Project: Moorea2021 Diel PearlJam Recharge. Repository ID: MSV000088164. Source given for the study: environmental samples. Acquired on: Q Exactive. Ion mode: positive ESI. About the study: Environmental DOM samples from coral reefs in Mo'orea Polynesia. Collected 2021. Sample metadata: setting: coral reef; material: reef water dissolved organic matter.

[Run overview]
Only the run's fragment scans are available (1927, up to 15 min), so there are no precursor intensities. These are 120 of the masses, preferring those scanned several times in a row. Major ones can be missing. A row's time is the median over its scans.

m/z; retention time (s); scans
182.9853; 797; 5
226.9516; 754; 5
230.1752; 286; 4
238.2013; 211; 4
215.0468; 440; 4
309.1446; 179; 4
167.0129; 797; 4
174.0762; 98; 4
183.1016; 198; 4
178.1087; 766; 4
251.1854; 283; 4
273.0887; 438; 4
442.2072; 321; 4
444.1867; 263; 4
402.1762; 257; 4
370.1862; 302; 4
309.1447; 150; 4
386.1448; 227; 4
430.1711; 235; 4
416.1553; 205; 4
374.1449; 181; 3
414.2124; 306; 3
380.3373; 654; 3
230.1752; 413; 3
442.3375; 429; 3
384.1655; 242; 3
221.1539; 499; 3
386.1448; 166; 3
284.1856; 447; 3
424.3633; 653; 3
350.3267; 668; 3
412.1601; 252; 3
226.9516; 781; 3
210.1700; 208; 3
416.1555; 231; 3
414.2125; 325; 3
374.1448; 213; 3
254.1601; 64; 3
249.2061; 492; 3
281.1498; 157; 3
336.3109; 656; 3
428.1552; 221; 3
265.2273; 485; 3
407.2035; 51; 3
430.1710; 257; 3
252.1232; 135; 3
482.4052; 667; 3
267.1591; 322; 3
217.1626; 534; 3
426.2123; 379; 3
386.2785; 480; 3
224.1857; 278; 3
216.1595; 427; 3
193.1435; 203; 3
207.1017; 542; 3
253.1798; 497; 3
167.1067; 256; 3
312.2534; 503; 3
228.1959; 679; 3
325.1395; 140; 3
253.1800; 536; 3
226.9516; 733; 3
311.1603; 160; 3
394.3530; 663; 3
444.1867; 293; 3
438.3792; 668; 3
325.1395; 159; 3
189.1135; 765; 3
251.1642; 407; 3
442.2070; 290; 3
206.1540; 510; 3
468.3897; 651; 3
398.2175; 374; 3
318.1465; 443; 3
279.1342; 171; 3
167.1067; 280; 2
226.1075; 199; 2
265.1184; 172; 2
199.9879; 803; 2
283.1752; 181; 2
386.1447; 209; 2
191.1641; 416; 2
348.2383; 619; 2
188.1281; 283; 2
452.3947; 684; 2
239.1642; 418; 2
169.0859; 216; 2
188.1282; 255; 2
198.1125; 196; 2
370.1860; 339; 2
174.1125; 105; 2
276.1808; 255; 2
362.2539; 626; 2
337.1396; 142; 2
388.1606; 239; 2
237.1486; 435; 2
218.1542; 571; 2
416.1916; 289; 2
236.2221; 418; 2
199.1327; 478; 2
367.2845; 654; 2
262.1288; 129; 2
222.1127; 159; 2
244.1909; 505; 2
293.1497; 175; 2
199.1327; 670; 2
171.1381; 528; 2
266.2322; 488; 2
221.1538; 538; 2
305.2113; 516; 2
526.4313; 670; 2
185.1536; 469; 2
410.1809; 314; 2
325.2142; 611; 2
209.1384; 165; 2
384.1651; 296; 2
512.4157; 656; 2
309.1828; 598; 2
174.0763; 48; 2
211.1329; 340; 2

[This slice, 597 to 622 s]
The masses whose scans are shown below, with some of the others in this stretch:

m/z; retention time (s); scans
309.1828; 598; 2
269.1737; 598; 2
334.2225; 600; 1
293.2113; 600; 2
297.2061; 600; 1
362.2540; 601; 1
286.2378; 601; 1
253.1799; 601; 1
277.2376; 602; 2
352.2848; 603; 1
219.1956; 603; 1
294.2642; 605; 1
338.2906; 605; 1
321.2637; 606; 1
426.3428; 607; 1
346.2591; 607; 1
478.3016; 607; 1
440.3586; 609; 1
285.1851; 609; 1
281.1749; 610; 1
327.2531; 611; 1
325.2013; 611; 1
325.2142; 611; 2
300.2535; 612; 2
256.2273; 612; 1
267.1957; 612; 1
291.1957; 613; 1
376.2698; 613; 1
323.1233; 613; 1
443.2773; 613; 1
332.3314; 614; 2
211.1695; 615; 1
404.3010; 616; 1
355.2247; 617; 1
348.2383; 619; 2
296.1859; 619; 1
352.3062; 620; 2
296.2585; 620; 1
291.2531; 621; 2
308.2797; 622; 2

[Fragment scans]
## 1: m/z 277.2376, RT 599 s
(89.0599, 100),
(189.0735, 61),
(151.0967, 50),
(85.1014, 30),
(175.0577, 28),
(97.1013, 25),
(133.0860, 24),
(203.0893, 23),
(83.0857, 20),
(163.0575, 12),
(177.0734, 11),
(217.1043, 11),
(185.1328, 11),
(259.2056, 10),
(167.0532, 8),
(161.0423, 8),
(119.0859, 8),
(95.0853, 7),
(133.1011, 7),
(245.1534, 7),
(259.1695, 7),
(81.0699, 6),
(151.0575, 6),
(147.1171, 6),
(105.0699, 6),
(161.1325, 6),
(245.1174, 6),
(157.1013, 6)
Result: Ion C15H33O4+, likely [M+H]+ of C15H32O4; structure open. Estimated probability 0.98.
Peak assignments:
- 81.0699: C6H9+
- 83.0857: C6H11+
- 85.1014: C6H13+
- 95.0853: C7H11+
- 97.1013: C7H13+
- 105.0699: C8H9+
- 119.0859: C9H11+
- 133.1011: C10H13+
- 147.1171: C11H15+
- 151.0967: C6H15O4+
- 161.1325: C12H17+
Ranked candidates for C15H32O4 [M+H]+:
- 0.17 2-[2-(2-nonoxyethoxy)ethoxy]ethanol, CCCCCCCCCOCCOCCOCCO
- 0.83 not listed

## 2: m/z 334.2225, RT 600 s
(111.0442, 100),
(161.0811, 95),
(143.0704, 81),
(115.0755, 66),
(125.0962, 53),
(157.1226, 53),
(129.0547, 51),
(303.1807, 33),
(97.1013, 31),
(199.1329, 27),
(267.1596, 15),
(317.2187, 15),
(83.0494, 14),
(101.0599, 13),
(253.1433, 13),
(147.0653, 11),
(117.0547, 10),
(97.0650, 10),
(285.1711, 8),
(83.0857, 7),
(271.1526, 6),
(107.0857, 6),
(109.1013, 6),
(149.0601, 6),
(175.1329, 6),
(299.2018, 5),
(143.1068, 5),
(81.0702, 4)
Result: Ion C16H32NO6+, likely [M+NH4]+ of C16H28O6; structure open. Estimated probability 0.99. Likely class: Fatty Acyls.
Peak assignments:
- 81.0702: C6H9+
- 83.0494: C5H7O+
- 83.0857: C6H11+
- 97.0650: C6H9O+
- 97.1013: C7H13+
- 101.0599: C5H9O2+
- 107.0857: C8H11+
- 109.1013: C8H13+
- 111.0442: C6H7O2+
- 115.0755: C6H11O2+
- 117.0547: C5H9O3+
- 125.0962: C8H13O+
- 129.0547: C6H9O3+
- 143.0704: C7H11O3+
- 143.1068: C8H15O2+
- 147.0653: C6H11O4+
- 149.0601: C9H9O2+
- 157.1226: C9H17O2+
- 161.0811: C7H13O4+
- 175.1329: C9H19O3+
- 199.1329: C11H19O3+
- 253.1433: C14H21O4+
- 267.1596: C15H23O4+
- 303.1807: C15H27O6+ (loss of CH5N)

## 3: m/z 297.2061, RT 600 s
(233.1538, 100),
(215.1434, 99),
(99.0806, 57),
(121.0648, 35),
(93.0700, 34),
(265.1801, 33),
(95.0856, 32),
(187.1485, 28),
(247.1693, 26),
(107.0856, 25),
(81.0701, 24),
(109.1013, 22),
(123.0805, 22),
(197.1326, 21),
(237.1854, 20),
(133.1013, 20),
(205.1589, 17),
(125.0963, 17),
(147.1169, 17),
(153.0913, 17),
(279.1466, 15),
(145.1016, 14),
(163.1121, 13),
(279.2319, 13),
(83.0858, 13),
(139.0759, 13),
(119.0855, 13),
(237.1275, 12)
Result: The ion is C17H29O4+. Estimated probability 0.99.
Peak assignments:
- 81.0701: C6H9+
- 83.0858: C6H11+
- 93.0700: C7H9+
- 95.0856: C7H11+
- 99.0806: C6H11O+
- 107.0856: C8H11+
- 109.1013: C8H13+
- 119.0855: C9H11+
- 121.0648: C8H9O+
- 123.0805: C8H11O+
- 125.0963: C8H13O+
- 133.1013: C10H13+
- 139.0759: C8H11O2+
- 145.1016: C11H13+
- 147.1169: C11H15+
- 153.0913: C9H13O2+
- 163.1121: C11H15O+
- 187.1485: C14H19+
- 197.1326: C15H17+
- 205.1589: C14H21O+ (loss of C3H8O3)
- 215.1434: C15H19O+
- 233.1538: C15H21O2+
- 237.1854: C15H25O2+ (loss of C2H4O2)
- 247.1693: C16H23O2+
- 265.1801: C16H25O3+ (loss of CH4O)

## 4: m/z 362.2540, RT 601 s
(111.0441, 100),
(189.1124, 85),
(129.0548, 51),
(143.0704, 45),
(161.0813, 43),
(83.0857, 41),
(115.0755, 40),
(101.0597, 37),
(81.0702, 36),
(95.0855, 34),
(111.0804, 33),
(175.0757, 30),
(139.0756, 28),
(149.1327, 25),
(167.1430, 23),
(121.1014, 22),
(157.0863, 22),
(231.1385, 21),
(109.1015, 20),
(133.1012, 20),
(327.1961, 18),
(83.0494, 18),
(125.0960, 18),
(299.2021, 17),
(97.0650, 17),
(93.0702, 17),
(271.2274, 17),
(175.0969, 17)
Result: The ion is C18H36NO6+. Estimated probability 1.00.
Peak assignments:
- 81.0702: C6H9+
- 83.0494: C5H7O+
- 83.0857: C6H11+
- 93.0702: C7H9+
- 95.0855: C7H11+
- 97.0650: C6H9O+
- 101.0597: C5H9O2+
- 109.1015: C8H13+
- 111.0441: C6H7O2+
- 111.0804: C7H11O+
- 115.0755: C6H11O2+
- 121.1014: C9H13+
- 125.0960: C8H13O+
- 129.0548: C6H9O3+
- 133.1012: C10H13+
- 139.0756: C8H11O2+
- 143.0704: C7H11O3+
- 149.1327: C11H17+
- 157.0863: C8H13O3+
- 161.0813: C7H13O4+
- 167.1430: C11H19O+
- 175.0757: C11H11O2+
- 175.0969: C8H15O4+
- 189.1124: C9H17O4+
- 231.1385: C15H19O2+
- 271.2274: C16H31O3+ (loss of C2H5NO3)

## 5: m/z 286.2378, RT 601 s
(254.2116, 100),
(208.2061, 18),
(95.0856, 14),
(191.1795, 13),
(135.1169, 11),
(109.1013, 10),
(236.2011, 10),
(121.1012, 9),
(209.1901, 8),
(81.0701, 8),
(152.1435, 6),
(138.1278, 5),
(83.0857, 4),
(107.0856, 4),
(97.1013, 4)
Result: Ion C16H32NO3+, likely [M+H]+ of C16H31NO3; structure open. Estimated probability 0.99.
Peak assignments:
- 81.0701: C6H9+
- 83.0857: C6H11+
- 95.0856: C7H11+
- 97.1013: C7H13+
- 107.0856: C8H11+
- 109.1013: C8H13+
- 121.1012: C9H13+
- 135.1169: C10H15+
- 138.1278: C9H16N+
- 152.1435: C10H18N+
- 191.1795: C14H23+
- 208.2061: C14H26N+ (loss of C2H6O3)
- 209.1901: C14H25O+ (loss of C2H7NO2)
- 236.2011: C15H26NO+
- 254.2116: C15H28NO2+ (loss of CH4O)

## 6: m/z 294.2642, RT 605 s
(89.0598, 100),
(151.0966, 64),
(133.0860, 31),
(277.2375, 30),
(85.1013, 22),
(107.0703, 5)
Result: Elutes with scan 1, and together they fit one molecule, C15H32O4, as [M+H]+ there and [M+NH4]+ here. So this ion is probably C15H36NO4+.
Peak assignments:
- 85.1013: C6H13+
- 107.0703: C4H11O3+
- 151.0966: C6H15O4+
- 277.2375: C15H33O4+ (loss of NH3)
Ranked candidates for C15H32O4 [M+NH4]+:
- 0.45 2-[2-(2-nonoxyethoxy)ethoxy]ethanol, CCCCCCCCCOCCOCCOCCO
- 0.04 2-[2-[2-(7-methyloctoxy)ethoxy]ethoxy]ethanol, CC(C)CCCCCCOCCOCCOCCO
- 0.51 not listed

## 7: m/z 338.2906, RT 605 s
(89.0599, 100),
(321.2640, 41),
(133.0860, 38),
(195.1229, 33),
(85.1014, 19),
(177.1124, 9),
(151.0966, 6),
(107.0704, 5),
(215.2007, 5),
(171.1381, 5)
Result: Ion C17H40NO5+, likely [M+NH4]+ of C17H36O5; structure open. Estimated probability 1.00. Likely class: Organooxygen compounds.
Peak assignments:
- 85.1014: C6H13+
- 107.0704: C4H11O3+
- 151.0966: C6H15O4+
- 171.1381: C10H19O2+
- 195.1229: C8H19O5+
- 321.2640: C17H37O5+ (loss of NH3)
Ranked candidates for C17H36O5 [M+NH4]+:
- 0.34 2-[2-[2-(2-nonoxyethoxy)ethoxy]ethoxy]ethanol, CCCCCCCCCOCCOCCOCCOCCO
- 0.06 2-[2-[2-[2-(7-methyloctoxy)ethoxy]ethoxy]ethoxy]ethanol, CC(C)CCCCCCOCCOCCOCCOCCO
- 0.60 not listed

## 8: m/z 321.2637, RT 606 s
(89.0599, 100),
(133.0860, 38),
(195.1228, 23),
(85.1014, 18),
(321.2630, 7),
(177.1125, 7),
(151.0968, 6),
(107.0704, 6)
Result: Elutes with scan 7, and the two masses fit one molecule, C17H36O5, as [M+NH4]+ there and [M+H]+ here. Tentatively 2-[2-[2-(2-nonoxyethoxy)ethoxy]ethoxy]ethanol, CCCCCCCCCOCCOCCOCCOCCO or a related isomer (C17H36O5, [M+H]+). Estimated probability 0.51. Likely class: Organooxygen compounds.
Peak assignments:
- 85.1014: C6H13+
- 107.0704: C4H11O3+
- 151.0968: C6H15O4+
- 195.1228: C8H19O5+
- 321.2630: C17H37O5+ (precursor)
Ranked candidates for C17H36O5 [M+H]+:
- 0.20 2-[2-[2-(2-nonoxyethoxy)ethoxy]ethoxy]ethanol, CCCCCCCCCOCCOCCOCCOCCO
- 0.80 not listed

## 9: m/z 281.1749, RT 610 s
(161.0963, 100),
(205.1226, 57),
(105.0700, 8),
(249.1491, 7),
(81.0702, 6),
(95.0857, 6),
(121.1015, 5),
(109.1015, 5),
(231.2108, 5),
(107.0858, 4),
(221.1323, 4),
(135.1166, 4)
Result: Ion C16H25O4+, likely [M+H]+ of C16H24O4; structure open. Estimated probability 0.98.
Peak assignments:
- 81.0702: C6H9+
- 95.0857: C7H11+
- 105.0700: C8H9+
- 107.0858: C8H11+
- 109.1015: C8H13+
- 121.1015: C9H13+
- 135.1166: C10H15+
- 161.0963: C11H13O+
- 205.1226: C13H17O2+ (loss of C3H8O2)
- 249.1491: C15H21O3+ (loss of CH4O)
Ranked candidates for C16H24O4 [M+H]+:
- 0.18 COCCOCCOC(=O)c1ccc(C(C)(C)C)cc1 (in silico)
- 0.82 not listed

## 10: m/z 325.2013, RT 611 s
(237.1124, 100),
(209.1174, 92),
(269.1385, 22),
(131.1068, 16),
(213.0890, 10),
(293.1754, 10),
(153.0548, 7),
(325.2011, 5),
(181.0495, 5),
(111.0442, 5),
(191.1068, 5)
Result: Ion C18H29O5+, likely [M+H]+ of C18H28O5; structure open. Estimated probability 0.90.
Peak assignments:
- 111.0442: C6H7O2+
- 131.1068: C7H15O2+
- 153.0548: C8H9O3+
- 181.0495: C9H9O4+
- 191.1068: C12H15O2+
- 209.1174: C12H17O3+
- 237.1124: C13H17O4+ (loss of C5H12O)
- 269.1385: C14H21O5+ (loss of C4H8)
- 293.1754: C17H25O4+ (loss of CH4O)
- 325.2011: C18H29O5+ (precursor)

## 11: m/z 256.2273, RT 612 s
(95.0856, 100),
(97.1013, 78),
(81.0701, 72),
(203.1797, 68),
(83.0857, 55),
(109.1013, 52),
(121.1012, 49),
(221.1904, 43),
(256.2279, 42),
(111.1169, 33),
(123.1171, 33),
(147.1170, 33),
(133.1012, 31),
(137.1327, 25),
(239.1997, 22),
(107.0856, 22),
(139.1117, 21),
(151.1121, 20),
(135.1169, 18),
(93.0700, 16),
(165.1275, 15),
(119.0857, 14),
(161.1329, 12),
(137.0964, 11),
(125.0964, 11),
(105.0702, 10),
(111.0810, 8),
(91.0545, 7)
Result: The ion is C15H30NO2+. Estimated probability 0.99.
Peak assignments:
- 81.0701: C6H9+
- 83.0857: C6H11+
- 91.0545: C7H7+
- 93.0700: C7H9+
- 95.0856: C7H11+
- 97.1013: C7H13+
- 105.0702: C8H9+
- 107.0856: C8H11+
- 109.1013: C8H13+
- 111.0810: C7H11O+
- 111.1169: C8H15+
- 119.0857: C9H11+
- 121.1012: C9H13+
- 123.1171: C9H15+
- 125.0964: C8H13O+
- 133.1012: C10H13+
- 135.1169: C10H15+
- 137.0964: C9H13O+
- 137.1327: C10H17+
- 139.1117: C9H15O+
- 161.1329: C12H17+
- 203.1797: C15H23+ (loss of 2 H2O + NH3)
- 221.1904: C15H25O+ (loss of H2O + NH3)
- 256.2279: C15H30NO2+ (precursor)

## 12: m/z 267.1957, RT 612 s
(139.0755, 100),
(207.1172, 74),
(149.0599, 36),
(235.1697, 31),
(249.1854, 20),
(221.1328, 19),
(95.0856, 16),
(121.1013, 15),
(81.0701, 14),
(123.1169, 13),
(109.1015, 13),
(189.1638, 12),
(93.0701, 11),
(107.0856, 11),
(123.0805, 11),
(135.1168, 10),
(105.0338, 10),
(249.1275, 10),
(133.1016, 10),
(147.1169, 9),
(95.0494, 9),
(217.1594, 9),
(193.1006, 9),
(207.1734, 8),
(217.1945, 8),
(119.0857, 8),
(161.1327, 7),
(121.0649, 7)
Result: Ion C16H27O3+, likely [M+H]+ of C16H26O3; structure open. Estimated probability 0.93.
Peak assignments:
- 81.0701: C6H9+
- 93.0701: C7H9+
- 95.0494: C6H7O+
- 95.0856: C7H11+
- 105.0338: C7H5O+
- 107.0856: C8H11+
- 109.1015: C8H13+
- 119.0857: C9H11+
- 121.0649: C8H9O+
- 121.1013: C9H13+
- 123.0805: C8H11O+
- 123.1169: C9H15+
- 133.1016: C10H13+
- 135.1168: C10H15+
- 139.0755: C8H11O2+
- 147.1169: C11H15+
- 161.1327: C12H17+
- 189.1638: C14H21+ (loss of C2H6O3)
- 217.1594: C15H21O+
- 235.1697: C15H23O2+ (loss of CH4O)
- 249.1854: C16H25O2+ (loss of H2O)

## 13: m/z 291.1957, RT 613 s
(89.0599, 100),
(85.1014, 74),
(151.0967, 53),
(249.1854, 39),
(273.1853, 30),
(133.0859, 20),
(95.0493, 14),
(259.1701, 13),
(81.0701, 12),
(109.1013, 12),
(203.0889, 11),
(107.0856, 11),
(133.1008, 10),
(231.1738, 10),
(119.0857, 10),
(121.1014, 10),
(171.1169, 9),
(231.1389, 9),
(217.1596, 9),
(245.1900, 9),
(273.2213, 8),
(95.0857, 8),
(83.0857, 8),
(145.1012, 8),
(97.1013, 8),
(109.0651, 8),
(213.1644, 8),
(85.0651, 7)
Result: Ion C18H27O3+, likely [M+H]+ of C18H26O3; structure open. Estimated probability 0.90.
Peak assignments:
- 81.0701: C6H9+
- 83.0857: C6H11+
- 85.0651: C5H9O+
- 85.1014: C6H13+
- 95.0493: C6H7O+
- 95.0857: C7H11+
- 97.1013: C7H13+
- 107.0856: C8H11+
- 109.0651: C7H9O+
- 109.1013: C8H13+
- 119.0857: C9H11+
- 121.1014: C9H13+
- 133.1008: C10H13+
- 145.1012: C11H13+
- 171.1169: C13H15+
- 213.1644: C16H21+ (loss of C2H6O3)
- 217.1596: C15H21O+ (loss of C3H6O2)
- 231.1389: C15H19O2+ (loss of C3H8O)
- 231.1738: C16H23O+ (loss of C2H4O2)
- 245.1900: C17H25O+ (loss of CH2O2)
- 249.1854: C16H25O2+ (loss of C2H2O)
- 259.1701: C17H23O2+ (loss of CH4O)
- 273.1853: C18H25O2+ (loss of H2O)

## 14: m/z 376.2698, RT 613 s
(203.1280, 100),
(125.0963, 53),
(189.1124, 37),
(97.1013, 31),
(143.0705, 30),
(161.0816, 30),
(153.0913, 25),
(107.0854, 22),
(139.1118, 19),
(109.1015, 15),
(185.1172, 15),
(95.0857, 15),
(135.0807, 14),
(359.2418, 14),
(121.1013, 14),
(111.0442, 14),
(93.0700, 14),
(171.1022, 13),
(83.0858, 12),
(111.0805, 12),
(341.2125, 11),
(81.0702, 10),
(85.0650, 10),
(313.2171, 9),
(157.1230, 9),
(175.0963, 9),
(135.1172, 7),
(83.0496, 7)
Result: The ion is C19H38NO6+. Estimated probability 1.00.
Peak assignments:
- 81.0702: C6H9+
- 83.0496: C5H7O+
- 83.0858: C6H11+
- 85.0650: C5H9O+
- 93.0700: C7H9+
- 95.0857: C7H11+
- 97.1013: C7H13+
- 107.0854: C8H11+
- 109.1015: C8H13+
- 111.0442: C6H7O2+
- 111.0805: C7H11O+
- 121.1013: C9H13+
- 125.0963: C8H13O+
- 135.0807: C9H11O+
- 135.1172: C10H15+
- 139.1118: C9H15O+
- 143.0705: C7H11O3+
- 153.0913: C9H13O2+
- 157.1230: C9H17O2+
- 161.0816: C7H13O4+
- 171.1022: C9H15O3+
- 175.0963: C8H15O4+
- 185.1172: C10H17O3+
- 189.1124: C9H17O4+
- 203.1280: C10H19O4+

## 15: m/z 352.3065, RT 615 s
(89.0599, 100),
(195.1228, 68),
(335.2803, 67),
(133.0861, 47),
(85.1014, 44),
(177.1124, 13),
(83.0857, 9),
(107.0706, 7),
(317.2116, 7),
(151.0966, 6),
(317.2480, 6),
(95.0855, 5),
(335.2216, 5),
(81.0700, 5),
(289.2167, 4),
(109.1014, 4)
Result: Ion C18H42NO5+, likely [M+NH4]+ of C18H38O5; structure open. Estimated probability 0.96. Likely class: Organooxygen compounds.
Peak assignments:
- 81.0700: C6H9+
- 83.0857: C6H11+
- 85.1014: C6H13+
- 95.0855: C7H11+
- 107.0706: C4H11O3+
- 109.1014: C8H13+
- 151.0966: C6H15O4+
- 195.1228: C8H19O5+
- 335.2803: C18H39O5+ (loss of NH3)
Ranked candidates for C18H38O5 [M+NH4]+:
- 0.37 2-[2-[2-(2-decoxyethoxy)ethoxy]ethoxy]ethanol, CCCCCCCCCCOCCOCCOCCOCCO
- 0.05 2-[2-[2-[2-(8-methylnonoxy)ethoxy]ethoxy]ethoxy]ethanol, CC(C)CCCCCCCOCCOCCOCCOCCO
- 0.58 not listed

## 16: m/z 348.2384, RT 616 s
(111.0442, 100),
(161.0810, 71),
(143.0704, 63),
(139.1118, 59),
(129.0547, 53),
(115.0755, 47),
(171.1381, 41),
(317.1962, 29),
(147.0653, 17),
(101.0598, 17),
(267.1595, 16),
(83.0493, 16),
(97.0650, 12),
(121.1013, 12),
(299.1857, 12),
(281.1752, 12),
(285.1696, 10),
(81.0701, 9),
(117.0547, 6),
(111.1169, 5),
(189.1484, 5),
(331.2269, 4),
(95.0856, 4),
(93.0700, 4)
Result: Ion C17H34NO6+, likely [M+NH4]+ of C17H30O6; structure open. Estimated probability 1.00. Likely class: Fatty Acyls.
Peak assignments:
- 81.0701: C6H9+
- 83.0493: C5H7O+
- 93.0700: C7H9+
- 95.0856: C7H11+
- 97.0650: C6H9O+
- 101.0598: C5H9O2+
- 111.0442: C6H7O2+
- 111.1169: C8H15+
- 115.0755: C6H11O2+
- 117.0547: C5H9O3+
- 121.1013: C9H13+
- 129.0547: C6H9O3+
- 139.1118: C9H15O+
- 143.0704: C7H11O3+
- 147.0653: C6H11O4+
- 161.0810: C7H13O4+
- 171.1381: C10H19O2+
- 189.1484: C10H21O3+
- 267.1595: C15H23O4+
- 281.1752: C16H25O4+
- 285.1696: C15H25O5+
- 299.1857: C16H27O5+
- 317.1962: C16H29O6+ (loss of CH5N)

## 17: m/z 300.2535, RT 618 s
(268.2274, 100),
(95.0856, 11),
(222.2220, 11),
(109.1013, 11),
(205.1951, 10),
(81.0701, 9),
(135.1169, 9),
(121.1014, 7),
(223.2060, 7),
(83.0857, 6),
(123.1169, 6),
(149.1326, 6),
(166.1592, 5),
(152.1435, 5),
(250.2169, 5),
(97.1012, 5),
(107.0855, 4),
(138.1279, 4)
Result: The ion is C17H34NO3+. Estimated probability 1.00.
Peak assignments:
- 81.0701: C6H9+
- 83.0857: C6H11+
- 95.0856: C7H11+
- 97.1012: C7H13+
- 107.0855: C8H11+
- 109.1013: C8H13+
- 121.1014: C9H13+
- 123.1169: C9H15+
- 135.1169: C10H15+
- 138.1279: C9H16N+
- 149.1326: C11H17+
- 152.1435: C10H18N+
- 166.1592: C11H20N+
- 205.1951: C15H25+
- 222.2220: C15H28N+ (loss of C2H6O3)
- 223.2060: C15H27O+ (loss of C2H7NO2)
- 250.2169: C16H28NO+
- 268.2274: C16H30NO2+ (loss of CH4O)

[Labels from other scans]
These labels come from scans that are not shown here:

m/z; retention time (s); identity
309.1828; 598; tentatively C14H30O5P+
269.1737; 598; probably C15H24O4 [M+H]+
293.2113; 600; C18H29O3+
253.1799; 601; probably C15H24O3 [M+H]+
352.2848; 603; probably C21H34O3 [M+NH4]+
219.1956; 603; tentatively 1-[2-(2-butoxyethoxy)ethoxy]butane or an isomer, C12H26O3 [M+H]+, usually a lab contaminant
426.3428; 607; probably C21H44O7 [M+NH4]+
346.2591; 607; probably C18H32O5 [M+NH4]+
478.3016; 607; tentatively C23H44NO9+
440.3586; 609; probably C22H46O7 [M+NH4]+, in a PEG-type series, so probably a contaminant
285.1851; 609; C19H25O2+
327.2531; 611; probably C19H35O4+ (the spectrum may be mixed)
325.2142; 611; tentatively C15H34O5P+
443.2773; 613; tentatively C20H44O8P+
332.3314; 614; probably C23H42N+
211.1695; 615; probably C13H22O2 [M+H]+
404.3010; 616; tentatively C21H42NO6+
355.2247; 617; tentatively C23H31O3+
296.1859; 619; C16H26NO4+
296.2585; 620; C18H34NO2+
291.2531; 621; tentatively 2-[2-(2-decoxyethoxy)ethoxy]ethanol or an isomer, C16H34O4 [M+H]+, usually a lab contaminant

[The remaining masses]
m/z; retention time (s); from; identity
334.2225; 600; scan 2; probably C16H28O6 [M+NH4]+
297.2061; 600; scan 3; C17H29O4+
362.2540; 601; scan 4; C18H36NO6+
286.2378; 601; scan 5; probably C16H31NO3 [M+H]+
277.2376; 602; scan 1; probably C15H32O4 [M+H]+
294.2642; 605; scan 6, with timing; probably [M+NH4]+ of the molecule that gives 277.2376 (C15H32O4)
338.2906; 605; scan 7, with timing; probably [M+NH4]+ of the molecule that gives 321.2637 (C17H36O5), usually a lab contaminant
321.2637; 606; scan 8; tentatively 2-[2-[2-(2-nonoxyethoxy)ethoxy]ethoxy]ethanol or an isomer, C17H36O5 [M+H]+, usually a lab contaminant
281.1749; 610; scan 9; probably C16H24O4 [M+H]+
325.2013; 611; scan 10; probably C18H28O5 [M+H]+
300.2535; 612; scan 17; C17H34NO3+
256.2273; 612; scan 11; C15H30NO2+
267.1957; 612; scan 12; probably C16H26O3 [M+H]+
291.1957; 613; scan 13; probably C18H26O3 [M+H]+
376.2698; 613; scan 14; C19H38NO6+
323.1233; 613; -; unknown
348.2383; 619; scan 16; probably C17H30O6 [M+NH4]+
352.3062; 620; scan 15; probably C18H38O5 [M+NH4]+, in a PEG-type series, so probably a contaminant
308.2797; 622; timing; probably [M+NH4]+ of the molecule that gives 291.2531 (tentatively 2-[2-(2-decoxyethoxy)ethoxy]ethanol or an isomer), usually a lab contaminant

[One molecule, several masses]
- At 602 s, 2 masses probably come from one molecule, C15H32O4: 277.2376 [M+H]+ and 294.2642 [M+NH4]+.
- At 606 s, 2 masses probably come from one molecule, tentatively 2-[2-[2-(2-nonoxyethoxy)ethoxy]ethoxy]ethanol or an isomer (C17H36O5), usually a lab contaminant: 321.2637 [M+H]+ and 338.2906 [M+NH4]+.
- At 621 s, 2 masses probably come from one molecule, tentatively 2-[2-(2-decoxyethoxy)ethoxy]ethanol or an isomer (C16H34O4), usually a lab contaminant: 291.2531 [M+H]+ and 308.2797 [M+NH4]+.